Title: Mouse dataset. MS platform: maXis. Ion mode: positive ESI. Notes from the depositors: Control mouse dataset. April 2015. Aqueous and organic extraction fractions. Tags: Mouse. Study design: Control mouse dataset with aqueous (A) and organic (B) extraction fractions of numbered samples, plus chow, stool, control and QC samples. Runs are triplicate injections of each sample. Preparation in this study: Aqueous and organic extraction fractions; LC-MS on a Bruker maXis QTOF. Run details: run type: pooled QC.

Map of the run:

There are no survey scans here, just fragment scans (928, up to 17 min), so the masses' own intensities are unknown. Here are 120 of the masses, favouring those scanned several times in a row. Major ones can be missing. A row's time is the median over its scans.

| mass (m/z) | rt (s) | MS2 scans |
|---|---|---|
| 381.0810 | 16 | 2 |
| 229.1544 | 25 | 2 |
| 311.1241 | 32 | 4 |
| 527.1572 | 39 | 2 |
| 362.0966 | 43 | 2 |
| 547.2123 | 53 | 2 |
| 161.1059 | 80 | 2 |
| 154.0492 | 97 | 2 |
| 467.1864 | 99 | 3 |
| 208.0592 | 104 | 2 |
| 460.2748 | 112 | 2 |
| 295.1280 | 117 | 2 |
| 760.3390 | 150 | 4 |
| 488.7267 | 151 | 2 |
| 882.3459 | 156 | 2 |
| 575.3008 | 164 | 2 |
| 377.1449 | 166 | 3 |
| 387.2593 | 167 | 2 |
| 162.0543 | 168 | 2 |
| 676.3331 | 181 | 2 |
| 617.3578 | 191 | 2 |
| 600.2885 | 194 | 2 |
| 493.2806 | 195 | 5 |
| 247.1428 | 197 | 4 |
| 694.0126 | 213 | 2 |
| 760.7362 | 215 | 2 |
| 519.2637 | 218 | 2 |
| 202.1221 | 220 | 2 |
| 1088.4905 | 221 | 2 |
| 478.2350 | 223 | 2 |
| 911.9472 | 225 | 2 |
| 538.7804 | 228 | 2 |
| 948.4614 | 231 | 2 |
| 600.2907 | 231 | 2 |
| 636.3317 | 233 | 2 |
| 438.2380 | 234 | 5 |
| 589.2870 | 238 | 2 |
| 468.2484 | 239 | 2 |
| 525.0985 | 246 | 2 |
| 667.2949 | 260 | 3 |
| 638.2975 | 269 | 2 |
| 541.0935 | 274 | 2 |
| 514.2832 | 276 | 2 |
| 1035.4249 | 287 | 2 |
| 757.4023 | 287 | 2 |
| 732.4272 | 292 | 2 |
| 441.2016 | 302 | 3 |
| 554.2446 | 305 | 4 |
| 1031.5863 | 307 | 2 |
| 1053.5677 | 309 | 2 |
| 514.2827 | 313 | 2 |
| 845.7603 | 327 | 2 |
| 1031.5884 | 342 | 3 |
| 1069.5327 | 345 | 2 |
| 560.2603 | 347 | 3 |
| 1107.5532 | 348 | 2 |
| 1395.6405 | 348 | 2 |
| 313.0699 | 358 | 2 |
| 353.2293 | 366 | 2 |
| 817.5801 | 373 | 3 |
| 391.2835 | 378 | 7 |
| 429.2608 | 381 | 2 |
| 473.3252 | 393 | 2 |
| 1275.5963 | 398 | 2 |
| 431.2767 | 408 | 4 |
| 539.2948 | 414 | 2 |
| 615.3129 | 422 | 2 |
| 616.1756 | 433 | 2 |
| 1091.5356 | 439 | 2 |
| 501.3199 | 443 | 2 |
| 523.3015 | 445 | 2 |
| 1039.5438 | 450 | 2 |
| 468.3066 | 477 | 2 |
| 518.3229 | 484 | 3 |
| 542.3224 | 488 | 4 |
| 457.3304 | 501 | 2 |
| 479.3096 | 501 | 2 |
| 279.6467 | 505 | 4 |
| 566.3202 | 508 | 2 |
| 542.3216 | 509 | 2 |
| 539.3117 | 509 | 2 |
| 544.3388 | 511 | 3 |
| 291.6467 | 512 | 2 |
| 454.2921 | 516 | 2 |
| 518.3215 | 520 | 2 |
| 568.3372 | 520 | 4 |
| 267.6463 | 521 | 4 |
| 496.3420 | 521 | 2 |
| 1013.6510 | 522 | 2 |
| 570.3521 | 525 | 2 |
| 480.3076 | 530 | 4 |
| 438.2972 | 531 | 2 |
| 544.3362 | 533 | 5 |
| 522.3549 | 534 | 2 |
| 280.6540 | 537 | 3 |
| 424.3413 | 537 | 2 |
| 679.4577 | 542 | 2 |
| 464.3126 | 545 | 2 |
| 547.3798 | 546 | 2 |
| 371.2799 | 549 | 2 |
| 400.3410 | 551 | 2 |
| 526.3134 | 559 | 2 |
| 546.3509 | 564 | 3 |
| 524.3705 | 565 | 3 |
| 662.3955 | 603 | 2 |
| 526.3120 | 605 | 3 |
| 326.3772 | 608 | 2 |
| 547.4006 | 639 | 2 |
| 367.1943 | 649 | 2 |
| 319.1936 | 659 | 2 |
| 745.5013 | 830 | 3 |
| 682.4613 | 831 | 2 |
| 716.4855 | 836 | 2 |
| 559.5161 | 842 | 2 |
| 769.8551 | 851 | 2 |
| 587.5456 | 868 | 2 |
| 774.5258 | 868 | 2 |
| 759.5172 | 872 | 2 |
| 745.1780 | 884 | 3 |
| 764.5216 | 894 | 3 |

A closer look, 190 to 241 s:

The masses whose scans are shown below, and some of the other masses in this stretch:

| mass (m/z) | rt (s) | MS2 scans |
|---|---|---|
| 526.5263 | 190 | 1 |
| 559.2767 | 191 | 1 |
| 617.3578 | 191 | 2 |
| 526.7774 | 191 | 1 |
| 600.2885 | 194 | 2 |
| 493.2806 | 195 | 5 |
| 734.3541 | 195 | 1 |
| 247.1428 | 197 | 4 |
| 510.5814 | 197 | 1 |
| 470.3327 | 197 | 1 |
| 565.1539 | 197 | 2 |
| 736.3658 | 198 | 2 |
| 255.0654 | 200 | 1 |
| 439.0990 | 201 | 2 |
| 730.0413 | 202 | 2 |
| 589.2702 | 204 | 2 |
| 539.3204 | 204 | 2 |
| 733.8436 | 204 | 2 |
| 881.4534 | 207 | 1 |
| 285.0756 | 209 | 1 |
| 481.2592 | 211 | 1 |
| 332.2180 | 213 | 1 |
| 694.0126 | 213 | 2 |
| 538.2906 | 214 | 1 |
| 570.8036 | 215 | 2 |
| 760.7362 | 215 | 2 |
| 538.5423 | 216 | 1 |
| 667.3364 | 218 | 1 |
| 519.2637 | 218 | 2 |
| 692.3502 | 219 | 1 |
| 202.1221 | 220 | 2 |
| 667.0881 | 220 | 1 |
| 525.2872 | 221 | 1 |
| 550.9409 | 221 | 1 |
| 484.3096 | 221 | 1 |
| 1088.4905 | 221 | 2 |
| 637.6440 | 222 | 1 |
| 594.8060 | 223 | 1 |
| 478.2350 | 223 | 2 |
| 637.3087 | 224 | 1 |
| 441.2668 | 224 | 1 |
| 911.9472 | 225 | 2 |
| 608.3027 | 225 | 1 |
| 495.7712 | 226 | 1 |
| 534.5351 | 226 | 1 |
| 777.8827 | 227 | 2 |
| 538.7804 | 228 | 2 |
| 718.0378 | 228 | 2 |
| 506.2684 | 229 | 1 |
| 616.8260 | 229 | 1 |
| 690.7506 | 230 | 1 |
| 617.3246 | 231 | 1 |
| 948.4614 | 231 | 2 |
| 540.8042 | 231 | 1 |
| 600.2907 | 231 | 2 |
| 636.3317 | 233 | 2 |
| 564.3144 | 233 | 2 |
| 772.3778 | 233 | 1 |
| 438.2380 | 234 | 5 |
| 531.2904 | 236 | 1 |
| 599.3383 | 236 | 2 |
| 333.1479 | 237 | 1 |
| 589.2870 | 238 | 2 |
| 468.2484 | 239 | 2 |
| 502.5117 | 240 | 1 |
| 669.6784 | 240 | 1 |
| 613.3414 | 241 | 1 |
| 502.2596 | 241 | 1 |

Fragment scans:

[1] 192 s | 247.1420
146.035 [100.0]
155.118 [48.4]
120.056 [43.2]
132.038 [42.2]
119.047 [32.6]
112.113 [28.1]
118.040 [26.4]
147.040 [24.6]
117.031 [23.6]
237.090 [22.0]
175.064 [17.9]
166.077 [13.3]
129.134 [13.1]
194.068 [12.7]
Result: Low-mass fragments fit 155.118 C8H15N2O+. No confident formula. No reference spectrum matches.

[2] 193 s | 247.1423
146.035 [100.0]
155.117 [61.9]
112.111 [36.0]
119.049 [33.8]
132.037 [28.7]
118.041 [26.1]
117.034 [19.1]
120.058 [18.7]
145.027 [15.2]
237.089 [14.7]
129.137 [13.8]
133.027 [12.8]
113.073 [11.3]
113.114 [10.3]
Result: Low-mass fragments fit 112.111 C7H14N+. Formula candidates: C14H19N2O2+ 0.20. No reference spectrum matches.

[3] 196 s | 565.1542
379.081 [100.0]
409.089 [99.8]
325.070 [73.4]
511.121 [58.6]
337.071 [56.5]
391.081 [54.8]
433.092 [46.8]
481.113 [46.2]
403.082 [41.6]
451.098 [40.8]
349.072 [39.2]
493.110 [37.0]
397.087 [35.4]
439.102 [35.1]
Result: Losses from the precursor: 3 H2O to 511.121. No confident formula. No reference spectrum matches.

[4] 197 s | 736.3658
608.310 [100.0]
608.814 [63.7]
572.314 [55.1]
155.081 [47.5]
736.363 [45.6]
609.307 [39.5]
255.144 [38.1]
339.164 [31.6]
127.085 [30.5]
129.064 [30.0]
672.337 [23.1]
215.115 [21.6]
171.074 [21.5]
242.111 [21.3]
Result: No confident formula. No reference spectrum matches.

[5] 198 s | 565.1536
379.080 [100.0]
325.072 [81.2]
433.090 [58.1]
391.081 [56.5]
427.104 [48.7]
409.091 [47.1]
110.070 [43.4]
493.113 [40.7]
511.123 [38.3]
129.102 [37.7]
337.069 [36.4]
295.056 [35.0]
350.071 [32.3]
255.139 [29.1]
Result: Level 4: C26H19F3N8O4 | [M+H]+.
Peak assignments:
  110.070 C5H8N3+
  129.102 C6H13N2O+
  433.090 C23H12F3N4O2+
  511.123 C26H14F3N8O+ (loss of 3 H2O)

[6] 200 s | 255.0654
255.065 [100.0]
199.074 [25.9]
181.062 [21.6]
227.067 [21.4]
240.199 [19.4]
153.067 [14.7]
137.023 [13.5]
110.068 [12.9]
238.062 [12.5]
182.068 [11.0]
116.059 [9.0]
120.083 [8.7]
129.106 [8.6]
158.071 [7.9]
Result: Tentative composition C15H11O4+.

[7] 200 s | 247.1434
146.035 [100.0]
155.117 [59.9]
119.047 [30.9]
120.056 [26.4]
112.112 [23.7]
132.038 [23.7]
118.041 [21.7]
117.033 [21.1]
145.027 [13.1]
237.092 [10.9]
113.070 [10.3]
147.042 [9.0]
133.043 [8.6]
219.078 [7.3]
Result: Low-mass fragments fit 113.070 C5H9N2O+, 112.112 C7H14N+. No confident formula. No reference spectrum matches.

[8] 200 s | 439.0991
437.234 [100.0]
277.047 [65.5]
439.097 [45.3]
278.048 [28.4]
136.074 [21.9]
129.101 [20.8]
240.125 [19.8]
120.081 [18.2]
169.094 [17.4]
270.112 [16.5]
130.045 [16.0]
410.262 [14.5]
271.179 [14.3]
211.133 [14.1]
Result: Losses from the precursor: C6H10O5 to 277.047. No confident formula. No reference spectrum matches.

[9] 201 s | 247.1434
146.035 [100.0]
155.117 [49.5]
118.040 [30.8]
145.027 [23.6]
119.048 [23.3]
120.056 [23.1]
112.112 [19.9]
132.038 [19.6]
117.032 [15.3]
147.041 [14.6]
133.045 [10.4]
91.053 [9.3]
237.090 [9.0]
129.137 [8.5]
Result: Formula candidates: C14H19N2O2+ 0.81. Under C14H19N2O2+: assigned product ions: 155.117 C8H15N2O+, 145.027 C9H5O2+, 119.048 C8H7O+, 117.032 C8H5O+, 112.112 C7H14N+. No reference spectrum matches.

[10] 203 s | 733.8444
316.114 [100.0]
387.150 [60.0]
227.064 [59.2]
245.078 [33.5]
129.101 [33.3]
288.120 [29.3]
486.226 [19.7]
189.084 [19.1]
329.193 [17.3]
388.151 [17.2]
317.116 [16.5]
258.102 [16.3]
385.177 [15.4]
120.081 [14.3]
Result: Low-mass fragments fit 120.081 C8H10N+. No confident formula. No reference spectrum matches.

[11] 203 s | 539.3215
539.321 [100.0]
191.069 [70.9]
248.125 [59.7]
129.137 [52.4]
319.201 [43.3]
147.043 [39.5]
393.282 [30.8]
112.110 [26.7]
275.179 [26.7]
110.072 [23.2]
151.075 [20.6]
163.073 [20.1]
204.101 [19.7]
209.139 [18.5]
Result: Likely formula C30H42N4O5 ([M+H]+, ion C30H43N4O5+). This scan alone may not settle the call. Confidence 0.91.
Structure candidates for C30H42N4O5 [M+H]+, most likely first:
  COc1ccc(C=CC(=O)N2CCCCNCCCNC(c3ccc(O)cc3)CC(=O)NCCC2)cc1OC (in silico) 0.12
  something else 0.88
Peak assignments:
  147.043 C9H7O2+
  151.075 C9H11O2+
  163.073 C8H9N3O+•
  191.069 C11H11O3+
  204.101 C12H14NO2+
  209.139 C10H17N4O+
  248.125 C12H16N4O2+•
  275.179 C21H23+
  319.201 C18H27N2O3+
  539.321 C30H43N4O5+ (precursor)

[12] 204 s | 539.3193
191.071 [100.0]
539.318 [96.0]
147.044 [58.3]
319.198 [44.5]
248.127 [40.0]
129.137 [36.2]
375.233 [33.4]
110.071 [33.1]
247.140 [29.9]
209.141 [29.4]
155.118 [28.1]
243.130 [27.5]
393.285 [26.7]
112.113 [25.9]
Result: Likely formula C30H42N4O5 ([M+H]+, ion C30H43N4O5+). This scan alone may not settle the call. Confidence 0.79.
Structure candidates for C30H42N4O5 [M+H]+, most likely first:
  COc1ccc(C=CC(=O)N2CCCCNCCCNC(c3ccc(O)cc3)CC(=O)NCCC2)cc1OC (in silico) 0.10
  something else 0.90
Peak assignments:
  110.071 C5H8N3+
  147.044 C9H7O2+
  191.071 C14H9N+•
  209.141 C12H19NO2+•
  247.140 C9H19N4O4+
  248.127 C14H18NO3+
  319.198 C13H27N4O5+
  393.285 C21H37N4O3+
  539.318 C30H43N4O5+ (precursor)

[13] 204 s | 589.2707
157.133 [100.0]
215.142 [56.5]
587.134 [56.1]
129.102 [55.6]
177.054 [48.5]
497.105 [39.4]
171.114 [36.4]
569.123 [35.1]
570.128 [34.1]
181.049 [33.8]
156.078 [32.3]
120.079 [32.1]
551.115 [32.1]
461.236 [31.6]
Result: Low-mass fragments fit 157.133 C8H17N2O+, 129.102 C6H13N2O+, 120.079 C8H10N+. Commonly read as 120.079 (phenylalanine immonium), though other structures fit. No confident formula. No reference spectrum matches.

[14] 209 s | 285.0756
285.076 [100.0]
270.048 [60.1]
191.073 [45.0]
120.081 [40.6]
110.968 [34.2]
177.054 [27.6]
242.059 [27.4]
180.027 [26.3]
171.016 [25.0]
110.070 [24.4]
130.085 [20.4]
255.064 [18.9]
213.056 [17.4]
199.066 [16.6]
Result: Losses from the precursor: CH2O to 255.064. Low-mass fragments fit 120.081 C8H10N+, 110.070 C5H8N3+. Commonly read as 120.081 (phenylalanine immonium), 110.070 (histidine immonium), though other structures fit. No confident formula. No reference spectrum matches.

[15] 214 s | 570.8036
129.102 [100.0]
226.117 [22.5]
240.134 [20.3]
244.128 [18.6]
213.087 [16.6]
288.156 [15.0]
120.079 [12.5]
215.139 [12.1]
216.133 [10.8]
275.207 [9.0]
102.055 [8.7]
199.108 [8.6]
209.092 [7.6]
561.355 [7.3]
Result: Low-mass fragments fit 102.055 C4H8NO2+. No confident formula. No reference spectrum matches.

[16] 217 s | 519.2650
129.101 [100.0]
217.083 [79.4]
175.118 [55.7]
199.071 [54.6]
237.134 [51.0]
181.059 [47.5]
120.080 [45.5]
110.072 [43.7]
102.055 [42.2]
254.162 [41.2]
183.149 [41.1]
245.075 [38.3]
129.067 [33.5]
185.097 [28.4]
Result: Low-mass fragments fit 120.080 C8H10N+, 102.055 C4H8NO2+. Commonly read as 120.080 (phenylalanine immonium), though other structures fit. No confident formula. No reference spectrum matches.

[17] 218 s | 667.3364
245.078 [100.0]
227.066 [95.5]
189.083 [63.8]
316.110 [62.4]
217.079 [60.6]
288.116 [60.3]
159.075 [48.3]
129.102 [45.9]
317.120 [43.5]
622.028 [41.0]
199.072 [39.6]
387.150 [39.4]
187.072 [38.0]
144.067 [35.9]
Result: Low-mass fragments fit 159.075 C6H11N2O3+, 129.102 C6H13N2O+. No confident formula. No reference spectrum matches.

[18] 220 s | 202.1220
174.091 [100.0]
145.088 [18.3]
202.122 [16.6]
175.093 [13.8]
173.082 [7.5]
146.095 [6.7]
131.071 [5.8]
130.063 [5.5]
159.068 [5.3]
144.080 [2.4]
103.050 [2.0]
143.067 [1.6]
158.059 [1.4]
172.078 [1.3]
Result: Likely formula C13H15NO ([M+H]+, ion C13H16NO+). Confidence 0.92. Likely class: Quinolines and derivatives.
Structure candidates for C13H15NO [M+H]+, most likely first:
  6-ethoxy-2,4-dimethylquinoline, CCOc1ccc2nc(C)cc(C)c2c1 0.53
  something else 0.47
Peak assignments:
  145.088 C10H11N+•
  146.095 C10H12N+ (loss of C3H4O)
  174.091 C11H12NO+ (loss of C2H4)
  202.122 C13H16NO+ (precursor)

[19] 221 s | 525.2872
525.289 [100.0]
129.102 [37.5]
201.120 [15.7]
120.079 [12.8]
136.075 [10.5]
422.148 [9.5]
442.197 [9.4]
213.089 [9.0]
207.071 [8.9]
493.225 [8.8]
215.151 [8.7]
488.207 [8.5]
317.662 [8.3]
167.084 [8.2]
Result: Low-mass fragments fit 129.102 C6H13N2O+. No confident formula. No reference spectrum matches.

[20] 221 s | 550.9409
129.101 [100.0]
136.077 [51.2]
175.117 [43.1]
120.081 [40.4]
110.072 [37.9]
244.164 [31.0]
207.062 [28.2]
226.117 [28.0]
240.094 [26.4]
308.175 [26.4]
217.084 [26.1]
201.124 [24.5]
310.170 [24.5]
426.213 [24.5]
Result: Low-mass fragments fit 120.081 C8H10N+. Commonly read as 120.081 (phenylalanine immonium), though other structures fit. No confident formula. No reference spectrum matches.

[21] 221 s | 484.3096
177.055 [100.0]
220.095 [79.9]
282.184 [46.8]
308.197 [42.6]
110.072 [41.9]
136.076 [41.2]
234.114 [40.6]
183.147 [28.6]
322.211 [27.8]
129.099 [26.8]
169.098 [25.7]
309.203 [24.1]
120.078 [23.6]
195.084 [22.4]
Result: Tentative composition C23H42N5O6+. This scan alone may not settle the call. Confidence 0.73.
Peak assignments:
  110.072 C5H8N3+
  136.076 C8H10NO+
  177.055 C10H9O3+
  234.114 C16H14N2+•
  308.197 C16H26N3O3+
  322.211 C17H28N3O3+

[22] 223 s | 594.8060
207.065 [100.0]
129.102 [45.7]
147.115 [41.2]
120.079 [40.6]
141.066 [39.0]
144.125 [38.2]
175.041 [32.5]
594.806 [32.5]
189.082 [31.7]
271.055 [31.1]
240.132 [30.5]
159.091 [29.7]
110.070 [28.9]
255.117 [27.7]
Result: Low-mass fragments fit 159.091 C10H11N2+, 120.079 C8H10N+, 110.070 C5H8N3+. Commonly read as 159.091 (tryptophan immonium), 120.079 (phenylalanine immonium), 110.070 (histidine immonium), though other structures fit. No confident formula. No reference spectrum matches.

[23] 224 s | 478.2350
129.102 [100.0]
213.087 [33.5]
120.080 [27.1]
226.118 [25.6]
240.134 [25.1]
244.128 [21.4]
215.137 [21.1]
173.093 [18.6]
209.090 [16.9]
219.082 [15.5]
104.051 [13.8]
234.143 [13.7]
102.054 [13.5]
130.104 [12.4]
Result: Low-mass fragments fit 120.080 C8H10N+, 102.054 C4H8NO2+. Commonly read as 120.080 (phenylalanine immonium), though other structures fit. No confident formula. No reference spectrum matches.

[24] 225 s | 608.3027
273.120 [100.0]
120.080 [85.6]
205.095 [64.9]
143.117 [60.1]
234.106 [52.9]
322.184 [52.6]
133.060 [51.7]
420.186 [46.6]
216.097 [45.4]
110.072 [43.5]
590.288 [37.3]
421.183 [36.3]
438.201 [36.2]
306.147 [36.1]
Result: Likely formula C27H41N7O9 ([M+H]+, ion C27H42N7O9+). Confidence 0.95.
Peak assignments:
  120.080 C8H10N+
  133.060 C4H9N2O3+
  143.117 C7H15N2O+
  420.186 C19H26N5O6+
  438.201 C24H28N3O5+
  590.288 C27H40N7O8+ (loss of H2O)

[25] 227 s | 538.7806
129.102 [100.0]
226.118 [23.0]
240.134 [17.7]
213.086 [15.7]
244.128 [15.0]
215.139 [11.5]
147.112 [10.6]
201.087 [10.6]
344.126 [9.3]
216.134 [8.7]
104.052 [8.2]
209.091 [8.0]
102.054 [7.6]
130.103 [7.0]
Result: Low-mass fragments fit 147.112 C6H15N2O2+, 102.054 C4H8NO2+. No confident formula. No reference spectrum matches.

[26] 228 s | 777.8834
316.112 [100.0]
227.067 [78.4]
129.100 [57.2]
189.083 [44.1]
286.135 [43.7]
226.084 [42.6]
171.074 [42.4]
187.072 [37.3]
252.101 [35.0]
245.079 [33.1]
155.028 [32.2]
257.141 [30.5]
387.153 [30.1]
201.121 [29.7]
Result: No confident formula. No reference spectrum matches.

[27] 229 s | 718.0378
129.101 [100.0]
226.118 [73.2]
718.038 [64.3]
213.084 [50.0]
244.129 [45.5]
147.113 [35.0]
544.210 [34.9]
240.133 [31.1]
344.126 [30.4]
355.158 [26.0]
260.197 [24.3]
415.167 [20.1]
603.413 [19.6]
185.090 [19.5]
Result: No confident formula. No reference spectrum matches.

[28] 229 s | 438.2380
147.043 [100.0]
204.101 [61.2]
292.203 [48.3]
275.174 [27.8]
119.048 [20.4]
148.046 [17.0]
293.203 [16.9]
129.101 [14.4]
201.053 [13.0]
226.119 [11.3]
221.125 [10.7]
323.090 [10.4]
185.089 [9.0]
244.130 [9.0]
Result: Tentatively Dicoumaroyl Spermidine, O=C(C=Cc1ccc(O)cc1)NCCCCNCCCNC(=O)C=Cc1ccc(O)cc1 (C25H31N3O4, [M+H]+). Confidence 0.55.
Structure candidates for C25H31N3O4 [M+H]+, most likely first:
  Dicoumaroyl Spermidine, O=C(C=Cc1ccc(O)cc1)NCCCCNCCCNC(=O)C=Cc1ccc(O)cc1 0.55
  O=C1CC(c2ccc(O)cc2)NCCCN(C(=O)C=Cc2ccc(O)cc2)CCCCN1 0.14
  something else 0.31
Peak assignments:
  119.048 C8H7O+
  129.101 C6H13N2O+
  147.043 C9H7O2+
  201.053 C12H9O3+
  204.101 C12H14NO2+
  226.119 C12H18O4+•
  275.174 C16H23N2O2+
  292.203 C18H28O3+•

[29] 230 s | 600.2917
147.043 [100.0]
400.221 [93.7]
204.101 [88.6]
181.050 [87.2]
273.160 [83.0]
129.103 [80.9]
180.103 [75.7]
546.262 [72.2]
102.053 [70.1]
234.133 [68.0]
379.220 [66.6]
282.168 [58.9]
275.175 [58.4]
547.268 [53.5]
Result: Likely formula C31H41N3O9 ([M+H]+, ion C31H42N3O9+). This scan alone may not settle the call. Confidence 0.86.
Structure candidates for C31H41N3O9 [M+H]+, most likely first:
  O=C(C=Cc1ccc(O)cc1)NCCCN(CCCCNCC(=O)C(O)C(O)C(O)CO)C(=O)C=Cc1ccc(O)cc1 (in silico) 0.12
  something else 0.88
Peak assignments:
  181.050 C12H7NO+•
  204.101 C12H14NO2+
  234.133 C10H20NO5+
  273.160 C16H21N2O2+
  275.175 C16H23N2O2+
  282.168 C15H24NO4+
  379.220 C20H31N2O5+
  400.221 C22H30N3O4+
  547.268 C31H37N3O6+•

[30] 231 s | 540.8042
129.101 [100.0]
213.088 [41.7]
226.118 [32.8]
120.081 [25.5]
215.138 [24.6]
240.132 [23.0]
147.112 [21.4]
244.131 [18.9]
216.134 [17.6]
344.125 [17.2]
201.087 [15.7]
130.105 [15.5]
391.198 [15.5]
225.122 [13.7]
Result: Low-mass fragments fit 147.112 C6H15N2O2+, 120.081 C8H10N+. Commonly read as 120.081 (phenylalanine immonium), though other structures fit. No confident formula. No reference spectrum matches.

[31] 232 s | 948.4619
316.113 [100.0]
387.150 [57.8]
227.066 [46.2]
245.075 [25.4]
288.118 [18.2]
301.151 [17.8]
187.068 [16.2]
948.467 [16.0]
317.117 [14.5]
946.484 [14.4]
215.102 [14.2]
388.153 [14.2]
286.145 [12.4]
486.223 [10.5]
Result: No confident formula. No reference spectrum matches.

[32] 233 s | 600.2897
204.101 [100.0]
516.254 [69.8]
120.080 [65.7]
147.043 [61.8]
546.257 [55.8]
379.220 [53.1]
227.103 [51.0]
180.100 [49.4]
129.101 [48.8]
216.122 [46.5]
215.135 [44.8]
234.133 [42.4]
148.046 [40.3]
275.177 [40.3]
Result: Likely formula C31H41N3O9 ([M+H]+, ion C31H42N3O9+). This scan alone may not settle the call. Confidence 0.86.
Structure candidates for C31H41N3O9 [M+H]+, most likely first:
  O=C(C=Cc1ccc(O)cc1)NCCCN(CCCCNCC(=O)C(O)C(O)C(O)CO)C(=O)C=Cc1ccc(O)cc1 (in silico) 0.12
  something else 0.88
Peak assignments:
  120.080 C8H10N+
  147.043 C9H7O2+
  204.101 C12H14NO2+
  216.122 C10H18NO4+
  227.103 C13H13N3O+•
  234.133 C10H20NO5+
  275.177 C21H23+
  379.220 C20H31N2O5+
  516.254 C28H38NO8+ (loss of C3H4N2O)
  546.257 C31H36N3O6+ (loss of 3 H2O)

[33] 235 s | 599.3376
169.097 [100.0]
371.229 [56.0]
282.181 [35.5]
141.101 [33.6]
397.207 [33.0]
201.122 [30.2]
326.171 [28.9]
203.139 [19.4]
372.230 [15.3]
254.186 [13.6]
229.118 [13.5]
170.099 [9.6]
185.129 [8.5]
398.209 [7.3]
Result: Likely formula C27H46N6O9 ([M+H]+, ion C27H47N6O9+). Confidence 0.98. Likely class: Polypeptides.
Peak assignments:
  141.101 C7H13N2O+
  169.097 C8H13N2O2+
  185.129 C9H17N2O2+
  201.122 C9H17N2O3+
  203.139 C9H19N2O3+
  254.186 C13H24N3O2+
  282.181 C14H24N3O3+
  397.207 C18H29N4O6+

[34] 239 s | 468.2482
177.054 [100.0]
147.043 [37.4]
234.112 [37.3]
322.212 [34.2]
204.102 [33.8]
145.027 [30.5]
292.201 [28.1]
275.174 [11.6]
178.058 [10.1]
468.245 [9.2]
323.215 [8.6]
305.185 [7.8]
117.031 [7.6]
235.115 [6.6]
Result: Ion formula C26H34N3O5+; adduct and structure open. Confidence 1.00. Likely class: Cinnamic acids and derivatives.
Peak assignments:
  145.027 C9H5O2+
  147.043 C9H7O2+
  177.054 C10H9O3+
  204.102 C12H14NO2+
  234.112 C13H16NO3+
  275.174 C16H23N2O2+
  292.201 C16H26N3O2+
  305.185 C17H25N2O3+
  322.212 C17H28N3O3+
  468.245 C26H34N3O5+ (precursor)

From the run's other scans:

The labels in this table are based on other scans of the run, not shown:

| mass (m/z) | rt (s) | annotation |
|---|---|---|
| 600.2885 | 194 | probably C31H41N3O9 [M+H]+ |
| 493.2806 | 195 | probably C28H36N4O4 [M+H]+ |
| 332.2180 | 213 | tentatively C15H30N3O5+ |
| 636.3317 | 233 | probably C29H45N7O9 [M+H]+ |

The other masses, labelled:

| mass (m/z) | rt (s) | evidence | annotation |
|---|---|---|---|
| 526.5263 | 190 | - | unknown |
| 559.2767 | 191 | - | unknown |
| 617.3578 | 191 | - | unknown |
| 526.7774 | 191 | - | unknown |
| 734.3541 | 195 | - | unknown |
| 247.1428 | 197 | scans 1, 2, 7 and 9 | unknown |
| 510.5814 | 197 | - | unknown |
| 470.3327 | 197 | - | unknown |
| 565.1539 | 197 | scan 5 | probably C26H19F3N8O4 [M+H]+ |
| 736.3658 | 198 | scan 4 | unknown |
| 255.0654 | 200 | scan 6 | tentatively C15H11O4+ |
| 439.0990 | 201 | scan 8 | unknown |
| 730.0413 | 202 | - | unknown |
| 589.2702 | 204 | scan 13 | unknown |
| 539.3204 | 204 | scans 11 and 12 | probably C30H42N4O5 [M+H]+ |
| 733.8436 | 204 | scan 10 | unknown |
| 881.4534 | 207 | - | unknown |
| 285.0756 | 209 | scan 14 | unknown |
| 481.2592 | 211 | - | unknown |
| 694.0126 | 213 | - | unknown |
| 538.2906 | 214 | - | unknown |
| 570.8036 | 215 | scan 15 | unknown |
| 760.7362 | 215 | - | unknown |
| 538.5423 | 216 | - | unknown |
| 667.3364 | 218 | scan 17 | unknown |
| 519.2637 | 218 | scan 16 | unknown |
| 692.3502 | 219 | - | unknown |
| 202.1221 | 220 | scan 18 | probably C13H15NO [M+H]+ |
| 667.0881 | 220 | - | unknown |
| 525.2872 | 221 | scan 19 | unknown |
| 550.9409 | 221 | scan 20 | unknown |
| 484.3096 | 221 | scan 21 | tentatively C23H42N5O6+ |
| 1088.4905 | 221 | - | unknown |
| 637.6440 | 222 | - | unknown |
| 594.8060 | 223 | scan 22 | unknown |
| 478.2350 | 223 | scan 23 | unknown |
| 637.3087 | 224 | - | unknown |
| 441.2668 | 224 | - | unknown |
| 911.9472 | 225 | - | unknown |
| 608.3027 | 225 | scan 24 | probably C27H41N7O9 [M+H]+ |
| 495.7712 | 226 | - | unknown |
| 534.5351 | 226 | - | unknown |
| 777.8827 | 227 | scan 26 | unknown |
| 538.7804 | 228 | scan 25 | unknown |
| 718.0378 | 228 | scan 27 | unknown |
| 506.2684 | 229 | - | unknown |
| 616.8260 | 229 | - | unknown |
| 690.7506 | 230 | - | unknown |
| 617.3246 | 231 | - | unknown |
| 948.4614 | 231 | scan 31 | unknown |
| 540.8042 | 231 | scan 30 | unknown |
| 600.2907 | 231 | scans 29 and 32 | probably C31H41N3O9 [M+H]+ |
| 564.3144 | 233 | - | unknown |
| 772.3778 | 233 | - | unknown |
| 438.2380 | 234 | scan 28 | tentatively Dicoumaroyl Spermidine, C25H31N3O4 [M+H]+ |
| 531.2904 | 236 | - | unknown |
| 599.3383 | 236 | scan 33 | probably C27H46N6O9 [M+H]+ |
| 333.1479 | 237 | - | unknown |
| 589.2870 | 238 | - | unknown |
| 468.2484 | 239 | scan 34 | C26H34N3O5+ |
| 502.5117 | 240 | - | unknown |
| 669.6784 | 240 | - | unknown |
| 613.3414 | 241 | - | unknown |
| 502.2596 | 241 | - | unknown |